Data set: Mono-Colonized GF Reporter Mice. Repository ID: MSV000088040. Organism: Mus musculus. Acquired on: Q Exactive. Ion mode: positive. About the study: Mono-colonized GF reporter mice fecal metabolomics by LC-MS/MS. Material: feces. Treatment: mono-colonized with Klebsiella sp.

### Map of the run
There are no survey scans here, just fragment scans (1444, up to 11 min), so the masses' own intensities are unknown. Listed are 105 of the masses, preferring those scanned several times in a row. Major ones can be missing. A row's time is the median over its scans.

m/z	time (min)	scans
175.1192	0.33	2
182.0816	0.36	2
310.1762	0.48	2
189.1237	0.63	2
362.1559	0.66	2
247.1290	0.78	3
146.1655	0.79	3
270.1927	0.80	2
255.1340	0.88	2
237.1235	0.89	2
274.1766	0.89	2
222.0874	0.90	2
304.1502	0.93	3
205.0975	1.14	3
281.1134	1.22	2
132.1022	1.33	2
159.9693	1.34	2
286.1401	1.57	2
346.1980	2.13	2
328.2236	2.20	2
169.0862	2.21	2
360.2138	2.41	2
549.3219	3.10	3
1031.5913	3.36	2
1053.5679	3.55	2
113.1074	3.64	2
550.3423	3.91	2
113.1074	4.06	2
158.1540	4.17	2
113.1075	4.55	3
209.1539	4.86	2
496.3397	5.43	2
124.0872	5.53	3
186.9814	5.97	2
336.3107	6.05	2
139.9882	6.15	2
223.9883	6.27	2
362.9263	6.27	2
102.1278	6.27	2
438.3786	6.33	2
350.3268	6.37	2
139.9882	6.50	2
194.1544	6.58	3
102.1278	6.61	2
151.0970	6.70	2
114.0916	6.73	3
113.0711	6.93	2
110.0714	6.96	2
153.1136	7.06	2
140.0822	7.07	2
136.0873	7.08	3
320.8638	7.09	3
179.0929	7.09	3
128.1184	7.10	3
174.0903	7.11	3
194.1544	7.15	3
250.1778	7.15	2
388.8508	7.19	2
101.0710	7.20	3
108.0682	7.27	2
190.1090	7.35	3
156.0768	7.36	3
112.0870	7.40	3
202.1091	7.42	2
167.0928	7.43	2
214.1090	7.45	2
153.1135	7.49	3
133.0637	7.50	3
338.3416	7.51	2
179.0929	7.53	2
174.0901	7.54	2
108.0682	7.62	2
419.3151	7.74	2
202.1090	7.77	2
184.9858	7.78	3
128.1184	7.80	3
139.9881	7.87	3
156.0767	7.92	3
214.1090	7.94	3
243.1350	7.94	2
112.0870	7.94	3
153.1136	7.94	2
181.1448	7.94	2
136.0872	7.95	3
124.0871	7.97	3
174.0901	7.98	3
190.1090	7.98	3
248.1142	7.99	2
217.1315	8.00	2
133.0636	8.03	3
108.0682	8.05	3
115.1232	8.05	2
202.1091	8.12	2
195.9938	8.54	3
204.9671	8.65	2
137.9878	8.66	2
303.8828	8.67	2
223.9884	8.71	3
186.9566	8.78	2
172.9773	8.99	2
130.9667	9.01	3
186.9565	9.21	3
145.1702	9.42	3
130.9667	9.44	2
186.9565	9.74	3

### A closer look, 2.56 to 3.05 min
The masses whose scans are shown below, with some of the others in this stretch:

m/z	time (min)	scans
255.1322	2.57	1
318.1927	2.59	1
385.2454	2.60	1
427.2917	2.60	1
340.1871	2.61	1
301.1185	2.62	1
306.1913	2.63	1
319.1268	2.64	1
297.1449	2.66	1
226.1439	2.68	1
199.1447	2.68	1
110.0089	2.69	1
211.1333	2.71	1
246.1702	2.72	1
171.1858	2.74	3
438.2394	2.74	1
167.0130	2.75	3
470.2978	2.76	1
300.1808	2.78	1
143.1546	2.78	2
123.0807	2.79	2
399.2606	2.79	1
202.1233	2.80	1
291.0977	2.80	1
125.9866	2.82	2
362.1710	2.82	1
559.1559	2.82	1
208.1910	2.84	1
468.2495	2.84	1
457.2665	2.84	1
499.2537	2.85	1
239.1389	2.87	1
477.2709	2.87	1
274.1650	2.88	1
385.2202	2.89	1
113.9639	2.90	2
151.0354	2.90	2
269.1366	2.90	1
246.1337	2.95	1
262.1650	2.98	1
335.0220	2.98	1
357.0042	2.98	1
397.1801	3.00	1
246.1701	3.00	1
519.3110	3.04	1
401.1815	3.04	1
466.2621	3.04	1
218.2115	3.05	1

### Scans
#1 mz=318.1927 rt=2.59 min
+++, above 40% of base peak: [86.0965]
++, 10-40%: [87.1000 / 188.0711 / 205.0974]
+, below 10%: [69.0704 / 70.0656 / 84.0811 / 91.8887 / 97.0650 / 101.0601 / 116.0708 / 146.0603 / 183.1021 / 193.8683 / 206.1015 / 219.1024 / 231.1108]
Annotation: Ion formula probably C15H28NO6+. A better scan would help confirm this.
Assigned peaks: 219.1024 C13H15O3+; 183.1021 C10H15O3+ loss of C5H13NO3; 101.0601 C5H9O2+; 97.0650 C6H9O+; 69.0704 C5H9+

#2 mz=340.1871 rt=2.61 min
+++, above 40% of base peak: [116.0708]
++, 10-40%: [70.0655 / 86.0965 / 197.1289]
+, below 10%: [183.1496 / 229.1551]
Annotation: Tentatively CCC(C)C(NC(=O)C1CCC(=O)N1)C(=O)N1CCCC1C(=O)O or a related isomer (C16H25N3O5, [M+H]+).
Assigned peaks: 229.1551 C11H21N2O3+ loss of C5H5NO2; 197.1289 C10H17N2O2+ loss of C6H9NO3; 183.1496 C10H19N2O+ loss of C6H7NO4; 116.0708 C5H10NO2+; 86.0965 C5H12N+; 70.0655 C4H8N+

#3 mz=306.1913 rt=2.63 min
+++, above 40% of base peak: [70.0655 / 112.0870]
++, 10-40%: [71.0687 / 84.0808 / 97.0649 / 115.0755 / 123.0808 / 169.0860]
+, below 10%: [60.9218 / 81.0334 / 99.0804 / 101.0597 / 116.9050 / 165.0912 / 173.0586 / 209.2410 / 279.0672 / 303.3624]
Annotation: Ion formula probably C14H28NO6+. Another ion of the same compound would help confirm this.
Assigned peaks: 165.0912 C10H13O2+; 123.0808 C8H11O+; 115.0755 C6H11O2+ loss of C8H17NO4; 101.0597 C5H9O2+; 99.0804 C6H11O+; 97.0649 C6H9O+; 84.0808 C5H10N+; 81.0334 C5H5O+; 70.0655 C4H8N+

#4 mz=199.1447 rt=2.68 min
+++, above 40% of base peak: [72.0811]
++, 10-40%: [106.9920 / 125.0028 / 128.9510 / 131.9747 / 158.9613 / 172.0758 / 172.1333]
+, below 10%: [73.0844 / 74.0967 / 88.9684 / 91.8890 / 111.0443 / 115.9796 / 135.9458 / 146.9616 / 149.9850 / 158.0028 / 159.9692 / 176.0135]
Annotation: Ion formula probably C10H19N2O2+.
Assigned peaks: 172.1333 C9H18NO2+ loss of HCN; 111.0443 C6H7O2+ loss of C4H12N2; 74.0967 C4H12N+ loss of C6H7NO2; 72.0811 C4H10N+ loss of C6H9NO2

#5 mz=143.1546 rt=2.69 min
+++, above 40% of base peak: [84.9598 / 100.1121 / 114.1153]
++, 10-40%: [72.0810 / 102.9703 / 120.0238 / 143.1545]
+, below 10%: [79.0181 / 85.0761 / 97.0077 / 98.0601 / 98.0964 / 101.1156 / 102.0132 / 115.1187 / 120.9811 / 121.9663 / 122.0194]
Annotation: Ion C8H19N2+, likely [M+H]+ of C8H18N2; structure open.
Assigned peaks: 143.1545 C8H19N2+ (precursor); 100.1121 C6H14N+ loss of C2H5N; 98.0964 C6H12N+ loss of C2H7N; 85.0761 C4H9N2+ loss of C4H10; 72.0810 C4H10N+ loss of C4H9N

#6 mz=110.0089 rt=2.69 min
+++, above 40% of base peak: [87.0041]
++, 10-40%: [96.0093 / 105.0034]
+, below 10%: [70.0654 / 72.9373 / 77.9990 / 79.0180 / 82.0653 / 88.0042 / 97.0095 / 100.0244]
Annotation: Likely magnesium adduct ion: MgC3H4NO2+.

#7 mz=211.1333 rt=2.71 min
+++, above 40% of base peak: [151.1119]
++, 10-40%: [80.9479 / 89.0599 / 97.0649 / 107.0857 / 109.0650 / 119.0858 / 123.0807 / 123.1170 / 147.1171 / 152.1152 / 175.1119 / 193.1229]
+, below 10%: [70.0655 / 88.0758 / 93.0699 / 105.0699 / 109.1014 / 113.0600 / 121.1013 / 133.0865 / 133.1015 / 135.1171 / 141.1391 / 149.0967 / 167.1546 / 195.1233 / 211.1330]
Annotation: Ion C12H19O3+, likely [M+H]+ of C12H18O3; structure open.
Assigned peaks: 211.1330 C12H19O3+ (precursor); 193.1229 C12H17O2+ loss of H2O; 175.1119 C12H15O+ loss of 2 H2O; 151.1119 C10H15O+ loss of C2H4O2; 149.0967 C10H13O+ loss of C2H6O2; 147.1171 C11H15+ loss of CH2O2 + H2O; 135.1171 C10H15+ loss of C2H4O3; 133.1015 C10H13+ loss of C2H6O3; 123.1170 C9H15+ loss of C3H4O3; 123.0807 C8H11O+ loss of C4H8O2; 121.1013 C9H13+ loss of C3H6O3; 119.0858 C9H11+ loss of C3H8O3; 113.0600 C6H9O2+ loss of C6H10O; 109.1014 C8H13+ loss of C4H6O3; 109.0650 C7H9O+ loss of C5H10O2; 107.0857 C8H11+ loss of C4H8O3; 105.0699 C8H9+ loss of C4H10O3; 97.0649 C6H9O+ loss of C6H10O2; 93.0699 C7H9+ loss of C5H10O3

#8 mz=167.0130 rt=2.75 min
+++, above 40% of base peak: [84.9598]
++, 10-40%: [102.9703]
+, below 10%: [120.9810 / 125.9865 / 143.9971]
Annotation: Likely inorganic or metal-containing ion.

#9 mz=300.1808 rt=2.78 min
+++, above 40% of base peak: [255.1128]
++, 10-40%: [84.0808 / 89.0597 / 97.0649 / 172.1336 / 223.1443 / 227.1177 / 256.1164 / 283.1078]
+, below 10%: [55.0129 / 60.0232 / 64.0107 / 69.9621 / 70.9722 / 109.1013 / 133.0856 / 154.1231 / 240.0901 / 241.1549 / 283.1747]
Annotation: Ion formula C15H26NO5+; adduct and structure open. A better scan would help confirm this. Much of the strong signal is not assigned to this ion.

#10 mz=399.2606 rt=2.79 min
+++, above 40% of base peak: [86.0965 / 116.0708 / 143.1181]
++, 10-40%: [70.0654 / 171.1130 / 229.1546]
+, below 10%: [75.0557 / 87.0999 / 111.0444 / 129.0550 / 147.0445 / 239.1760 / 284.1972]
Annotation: Tentatively Ile-Gly-Leu-Pro, CCC(C)C(N)C(=O)NCC(=O)NC(CC(C)C)C(=O)N1CCCC1C(=O)O or a related isomer (C19H34N4O5, [M+H]+).
Assigned peaks: 284.1972 C14H26N3O3+ loss of C5H9NO2; 239.1760 C13H23N2O2+ loss of C6H12N2O3; 229.1546 C11H21N2O3+ loss of C8H14N2O2; 171.1130 C8H15N2O2+; 147.0445 C9H7O2+; 143.1181 C7H15N2O+; 129.0550 C6H9O3+; 116.0708 C5H10NO2+; 111.0444 C6H7O2+; 86.0965 C5H12N+; 75.0557 C2H7N2O+; 70.0654 C4H8N+

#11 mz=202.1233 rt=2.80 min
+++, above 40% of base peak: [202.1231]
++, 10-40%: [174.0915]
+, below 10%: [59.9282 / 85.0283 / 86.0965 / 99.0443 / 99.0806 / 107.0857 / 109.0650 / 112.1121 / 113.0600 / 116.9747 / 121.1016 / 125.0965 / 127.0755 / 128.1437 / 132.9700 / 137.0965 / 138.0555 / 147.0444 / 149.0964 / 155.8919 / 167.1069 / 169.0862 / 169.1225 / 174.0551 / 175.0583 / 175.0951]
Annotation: Ion formula C13H16NO+; adduct and structure open. A better scan would help confirm this.

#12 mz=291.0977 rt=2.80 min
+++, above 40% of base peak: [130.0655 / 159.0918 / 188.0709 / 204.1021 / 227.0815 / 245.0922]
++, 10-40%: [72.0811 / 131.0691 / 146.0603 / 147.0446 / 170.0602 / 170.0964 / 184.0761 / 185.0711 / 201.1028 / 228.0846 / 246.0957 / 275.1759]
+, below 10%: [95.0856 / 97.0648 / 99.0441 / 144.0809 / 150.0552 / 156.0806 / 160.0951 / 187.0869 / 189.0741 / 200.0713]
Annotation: [M+H]+ of C14H14N2O5; best candidate, uncertain: Malonyltryptophan, O=C(O)CC(=O)NC(Cc1c[nH]c2ccccc12)C(=O)O.
Assigned peaks: 245.0922 C13H13N2O3+ loss of CH2O2; 227.0815 C13H11N2O2+ loss of CH2O2 + H2O; 204.1021 C12H14NO2+ loss of C2HNO3; 201.1028 C12H13N2O+ loss of C2H2O4; 200.0713 C12H10NO2+ loss of C2H5NO3; 188.0709 C11H10NO2+ loss of C3H5NO3; 187.0869 C11H11N2O+ loss of C3H4O4; 185.0711 C11H9N2O+ loss of C3H6O4; 184.0761 C12H10NO+ loss of C2H5NO4; 170.0964 C12H12N+ loss of C2H3NO5; 170.0602 C11H8NO+ loss of C3H7NO4; 159.0918 C10H11N2+ loss of C4H4O5; 156.0806 C11H10N+ loss of C3H5NO5; 150.0552 C8H8NO2+ loss of C6H7NO3; 147.0446 C9H7O2+ loss of C5H8N2O3; 146.0603 C9H8NO+ loss of C5H7NO4; 144.0809 C10H10N+ loss of C4H5NO5; 130.0655 C9H8N+ loss of C5H7NO5; 99.0441 C5H7O2+ loss of C9H8N2O3; 97.0648 C6H9O+ loss of C8H6N2O4; 95.0856 C7H11+ loss of C7H4N2O5; 72.0811 C4H10N+
Candidates for C14H14N2O5 [M+H]+, with the chance of each: 0.67 Malonyltryptophan, O=C(O)CC(=O)NC(Cc1c[nH]c2ccccc12)C(=O)O; 0.33 not listed

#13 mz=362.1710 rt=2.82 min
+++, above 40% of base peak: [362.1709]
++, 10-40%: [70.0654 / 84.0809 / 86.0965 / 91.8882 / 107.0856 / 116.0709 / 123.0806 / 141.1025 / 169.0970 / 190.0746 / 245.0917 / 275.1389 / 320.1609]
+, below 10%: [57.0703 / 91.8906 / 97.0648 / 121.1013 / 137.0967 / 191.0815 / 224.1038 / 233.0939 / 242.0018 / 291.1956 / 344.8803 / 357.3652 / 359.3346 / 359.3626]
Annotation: Ranked ion formulas (unconfirmed): C18H24N3O5+, score 0.41. Losses from the precursor: C2H2O to 320.1609. Fragments with one fitting formula: 141.1025 C7H13N2O+, 137.0967 C9H13O+, 123.0806 C8H11O+, 121.1013 C9H13+, 116.0709 C5H10NO2+, 107.0856 C8H11+, 97.0648 C6H9O+, 86.0965 C5H12N+, 84.0809 C5H10N+, 70.0654 C4H8N+, 57.0703 C4H9+. Commonly read as 86.0965 (leucine or isoleucine immonium), 84.0809 (lysine or pipecolate immonium), 70.0654 (proline immonium), though other structures fit.

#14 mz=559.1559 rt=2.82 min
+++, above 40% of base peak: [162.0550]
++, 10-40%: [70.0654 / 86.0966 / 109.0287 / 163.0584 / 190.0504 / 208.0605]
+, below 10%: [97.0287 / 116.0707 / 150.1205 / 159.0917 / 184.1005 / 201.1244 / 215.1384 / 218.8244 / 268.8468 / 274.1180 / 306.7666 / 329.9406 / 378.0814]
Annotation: Ranked ion formulas (unconfirmed): C18H33N4O12P2+, score 0.26. Fragments with one fitting formula: 159.0917 C10H11N2+, 116.0707 C5H10NO2+, 109.0287 C6H5O2+, 97.0287 C5H5O2+, 86.0966 C5H12N+, 70.0654 C4H8N+. Commonly read as 86.0966 (leucine or isoleucine immonium), 70.0654 (proline immonium), though other structures fit.

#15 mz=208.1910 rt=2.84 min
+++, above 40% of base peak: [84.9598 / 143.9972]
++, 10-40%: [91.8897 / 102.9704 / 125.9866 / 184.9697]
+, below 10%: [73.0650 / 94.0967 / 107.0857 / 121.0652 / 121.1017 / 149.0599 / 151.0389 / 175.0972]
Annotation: Ion formula probably C10H26NO3+. A better scan would help confirm this. Much of the strong signal is not assigned to this ion.

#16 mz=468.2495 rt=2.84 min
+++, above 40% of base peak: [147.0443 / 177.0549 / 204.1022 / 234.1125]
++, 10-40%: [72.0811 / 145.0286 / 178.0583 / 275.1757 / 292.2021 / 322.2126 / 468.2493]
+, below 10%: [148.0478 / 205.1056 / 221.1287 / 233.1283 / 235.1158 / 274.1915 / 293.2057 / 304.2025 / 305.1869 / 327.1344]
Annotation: Tentatively COc1cc(C=CC(=O)NCCCCNCCCNC(=O)C=Cc2ccc(O)cc2)ccc1O or a related isomer (C26H33N3O5, [M+H]+).
Assigned peaks: 468.2493 C26H34N3O5+ (precursor); 327.1344 C18H19N2O4+ loss of C8H15NO; 322.2126 C17H28N3O3+ loss of C9H6O2; 305.1869 C17H25N2O3+ loss of C9H9NO2; 304.2025 C17H26N3O2+ loss of C9H8O3; 292.2021 C16H26N3O2+ loss of C10H8O3; 275.1757 C16H23N2O2+ loss of C10H11NO3; 274.1915 C16H24N3O+ loss of C10H10O4; 234.1125 C13H16NO3+; 233.1283 C13H17N2O2+; 221.1287 C12H17N2O2+; 204.1022 C12H14NO2+; 177.0549 C10H9O3+; 147.0443 C9H7O2+; 145.0286 C9H5O2+; 72.0811 C4H10N+
Candidates for C26H33N3O5 [M+H]+, with the chance of each: 0.04 COc1cc(C=CC(=O)NCCCCNCCCNC(=O)C=Cc2ccc(O)cc2)ccc1O; 0.04 COc1cc(C=CC(=O)NCCCN(CCCCN)C(=O)C=Cc2ccc(O)cc2)ccc1O; 0.03 COc1cc(C=CC(=O)NCCCNCCCCNC(=O)C=Cc2ccc(O)cc2)ccc1O; 0.03 COc1cc(C=CC(=O)N(CCCCN)CCCNC(=O)C=Cc2ccc(O)cc2)ccc1O; 0.86 not listed

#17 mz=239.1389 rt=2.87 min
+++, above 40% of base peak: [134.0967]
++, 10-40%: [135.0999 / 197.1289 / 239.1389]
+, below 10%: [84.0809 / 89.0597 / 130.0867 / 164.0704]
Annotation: Ion formula probably C12H19N2O3+. Likely class: Carboxylic acids and derivatives.
Assigned peaks: 239.1389 C12H19N2O3+ (precursor); 197.1289 C10H17N2O2+ loss of C2H2O; 164.0704 C9H10NO2+ loss of C3H9NO; 134.0967 C9H12N+ loss of C3H7NO3; 130.0867 C6H12NO2+ loss of C6H7NO; 84.0809 C5H10N+ loss of C7H9NO3
Candidates for C12H18N2O3 [M+H]+, with the chance of each: 0.17 CC(=O)NC(CCCCn1cccc1)C(=O)O (in silico); 0.83 not listed

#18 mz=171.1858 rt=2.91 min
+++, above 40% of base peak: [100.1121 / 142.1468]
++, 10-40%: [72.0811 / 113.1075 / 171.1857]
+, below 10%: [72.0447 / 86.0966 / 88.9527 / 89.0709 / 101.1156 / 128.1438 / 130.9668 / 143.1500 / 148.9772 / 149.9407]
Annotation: Ion C10H23N2+, likely [M+H]+ of C10H22N2; structure open.
Assigned peaks: 171.1857 C10H23N2+ (precursor); 128.1438 C8H18N+ loss of C2H5N; 113.1075 C6H13N2+ loss of C4H10; 100.1121 C6H14N+ loss of C4H9N; 86.0966 C5H12N+ loss of C5H11N; 72.0811 C4H10N+ loss of C6H13N
Candidates for C10H22N2 [M+H]+, with the chance of each: 0.17 N,N,N',N'-tetraethylethene-1,2-diamine, CCN(C=CN(CC)CC)CC; 0.83 not listed

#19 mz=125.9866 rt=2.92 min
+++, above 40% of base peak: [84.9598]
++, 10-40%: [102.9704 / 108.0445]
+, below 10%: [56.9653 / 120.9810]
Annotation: Likely calcium adduct ion: CaC3H4NO2+.

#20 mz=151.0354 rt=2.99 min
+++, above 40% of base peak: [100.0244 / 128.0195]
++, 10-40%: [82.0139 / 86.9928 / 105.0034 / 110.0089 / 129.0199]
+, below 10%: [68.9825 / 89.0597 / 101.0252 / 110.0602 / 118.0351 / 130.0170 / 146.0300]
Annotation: Likely magnesium adduct ion: MgC5H7N2O2+.

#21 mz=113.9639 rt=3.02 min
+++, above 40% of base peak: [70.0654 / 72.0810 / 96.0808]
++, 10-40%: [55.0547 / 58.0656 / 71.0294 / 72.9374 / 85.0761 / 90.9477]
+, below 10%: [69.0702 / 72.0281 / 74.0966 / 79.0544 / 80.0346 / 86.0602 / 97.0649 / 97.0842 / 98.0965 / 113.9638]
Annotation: Unknown.

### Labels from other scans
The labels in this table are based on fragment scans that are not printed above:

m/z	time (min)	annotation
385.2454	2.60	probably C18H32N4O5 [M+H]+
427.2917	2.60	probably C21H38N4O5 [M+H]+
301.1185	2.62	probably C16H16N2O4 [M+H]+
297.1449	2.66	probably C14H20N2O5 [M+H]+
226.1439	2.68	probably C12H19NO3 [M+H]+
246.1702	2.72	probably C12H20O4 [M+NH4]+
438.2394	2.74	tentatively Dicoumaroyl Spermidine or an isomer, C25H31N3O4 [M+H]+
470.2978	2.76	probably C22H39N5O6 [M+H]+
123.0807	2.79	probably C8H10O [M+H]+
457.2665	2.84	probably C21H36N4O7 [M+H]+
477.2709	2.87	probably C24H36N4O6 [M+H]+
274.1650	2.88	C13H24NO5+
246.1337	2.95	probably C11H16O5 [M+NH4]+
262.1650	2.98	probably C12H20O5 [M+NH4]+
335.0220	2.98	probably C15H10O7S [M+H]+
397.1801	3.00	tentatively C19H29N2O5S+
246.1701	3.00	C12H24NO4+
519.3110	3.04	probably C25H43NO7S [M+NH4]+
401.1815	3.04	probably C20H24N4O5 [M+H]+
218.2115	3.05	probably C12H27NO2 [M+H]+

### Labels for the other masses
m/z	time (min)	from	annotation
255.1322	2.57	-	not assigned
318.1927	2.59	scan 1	tentatively C15H28NO6+
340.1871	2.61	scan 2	tentatively CCC(C)C(NC(=O)C1CCC(=O)N1)C(=O)N1CCCC1C(=O)O or an isomer, C16H25N3O5 [M+H]+
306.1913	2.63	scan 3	tentatively C14H28NO6+
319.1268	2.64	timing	probably [M+Na]+ of the molecule that gives 297.1449 (C14H20N2O5)
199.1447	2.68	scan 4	tentatively C10H19N2O2+
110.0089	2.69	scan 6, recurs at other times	probably a magnesium adduct ion (perhaps background, or a peak's tail)
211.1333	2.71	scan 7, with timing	probably [M+H-H2O]+ of the molecule that gives 246.1702 (C12H20O4)
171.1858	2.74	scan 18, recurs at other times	probably C10H22N2 [M+H]+ (perhaps background, or a peak's tail)
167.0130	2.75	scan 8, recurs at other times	probably an inorganic or metal-containing ion (perhaps background, or a peak's tail)
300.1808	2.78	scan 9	probably C15H26NO5+ (the spectrum may be mixed)
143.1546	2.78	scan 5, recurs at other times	probably C8H18N2 [M+H]+ (perhaps background, or a peak's tail)
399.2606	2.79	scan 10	tentatively Ile-Gly-Leu-Pro or an isomer, C19H34N4O5 [M+H]+
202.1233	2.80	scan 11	probably C13H16NO+
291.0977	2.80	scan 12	tentatively Malonyltryptophan, C14H14N2O5 [M+H]+
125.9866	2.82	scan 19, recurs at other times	probably a calcium adduct ion (perhaps background, or a peak's tail)
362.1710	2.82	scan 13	not assigned
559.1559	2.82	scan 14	not assigned
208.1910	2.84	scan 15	tentatively C10H26NO3+ (the spectrum may be mixed)
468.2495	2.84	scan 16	tentatively COc1cc(C=CC(=O)NCCCCNCCCNC(=O)C=Cc2ccc(O)cc2)ccc1O or an isomer, C26H33N3O5 [M+H]+
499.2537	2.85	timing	probably [M+Na]+ of the molecule that gives 477.2709 (C24H36N4O6)
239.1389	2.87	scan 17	tentatively C12H19N2O3+
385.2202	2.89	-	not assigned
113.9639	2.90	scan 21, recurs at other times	not assigned (perhaps background, or a peak's tail)
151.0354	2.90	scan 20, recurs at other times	probably a magnesium adduct ion (perhaps background, or a peak's tail)
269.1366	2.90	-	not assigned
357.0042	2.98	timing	probably [M+Na]+ of the molecule that gives 335.0220 (C15H10O7S)
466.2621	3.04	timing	probably [M+H-2H2O]+ of the molecule that gives 519.3110 (C25H43NO7S)

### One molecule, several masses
- At 2.66 min, 2 masses probably come from one molecule, C14H20N2O5: 297.1449 [M+H]+ and 319.1268 [M+Na]+.
- At 2.72 min, 2 masses probably come from one molecule, C12H20O4: 246.1702 [M+NH4]+ and 211.1333 [M+H-H2O]+.
- At 2.87 min, 2 masses probably come from one molecule, C24H36N4O6: 477.2709 [M+H]+ and 499.2537 [M+Na]+.
- At 2.98 min, 2 masses probably come from one molecule, C15H10O7S: 335.0220 [M+H]+ and 357.0042 [M+Na]+.
- At 3.04 min, 2 masses probably come from one molecule, C25H43NO7S: 519.3110 [M+NH4]+ and 466.2621 [M+H-2H2O]+.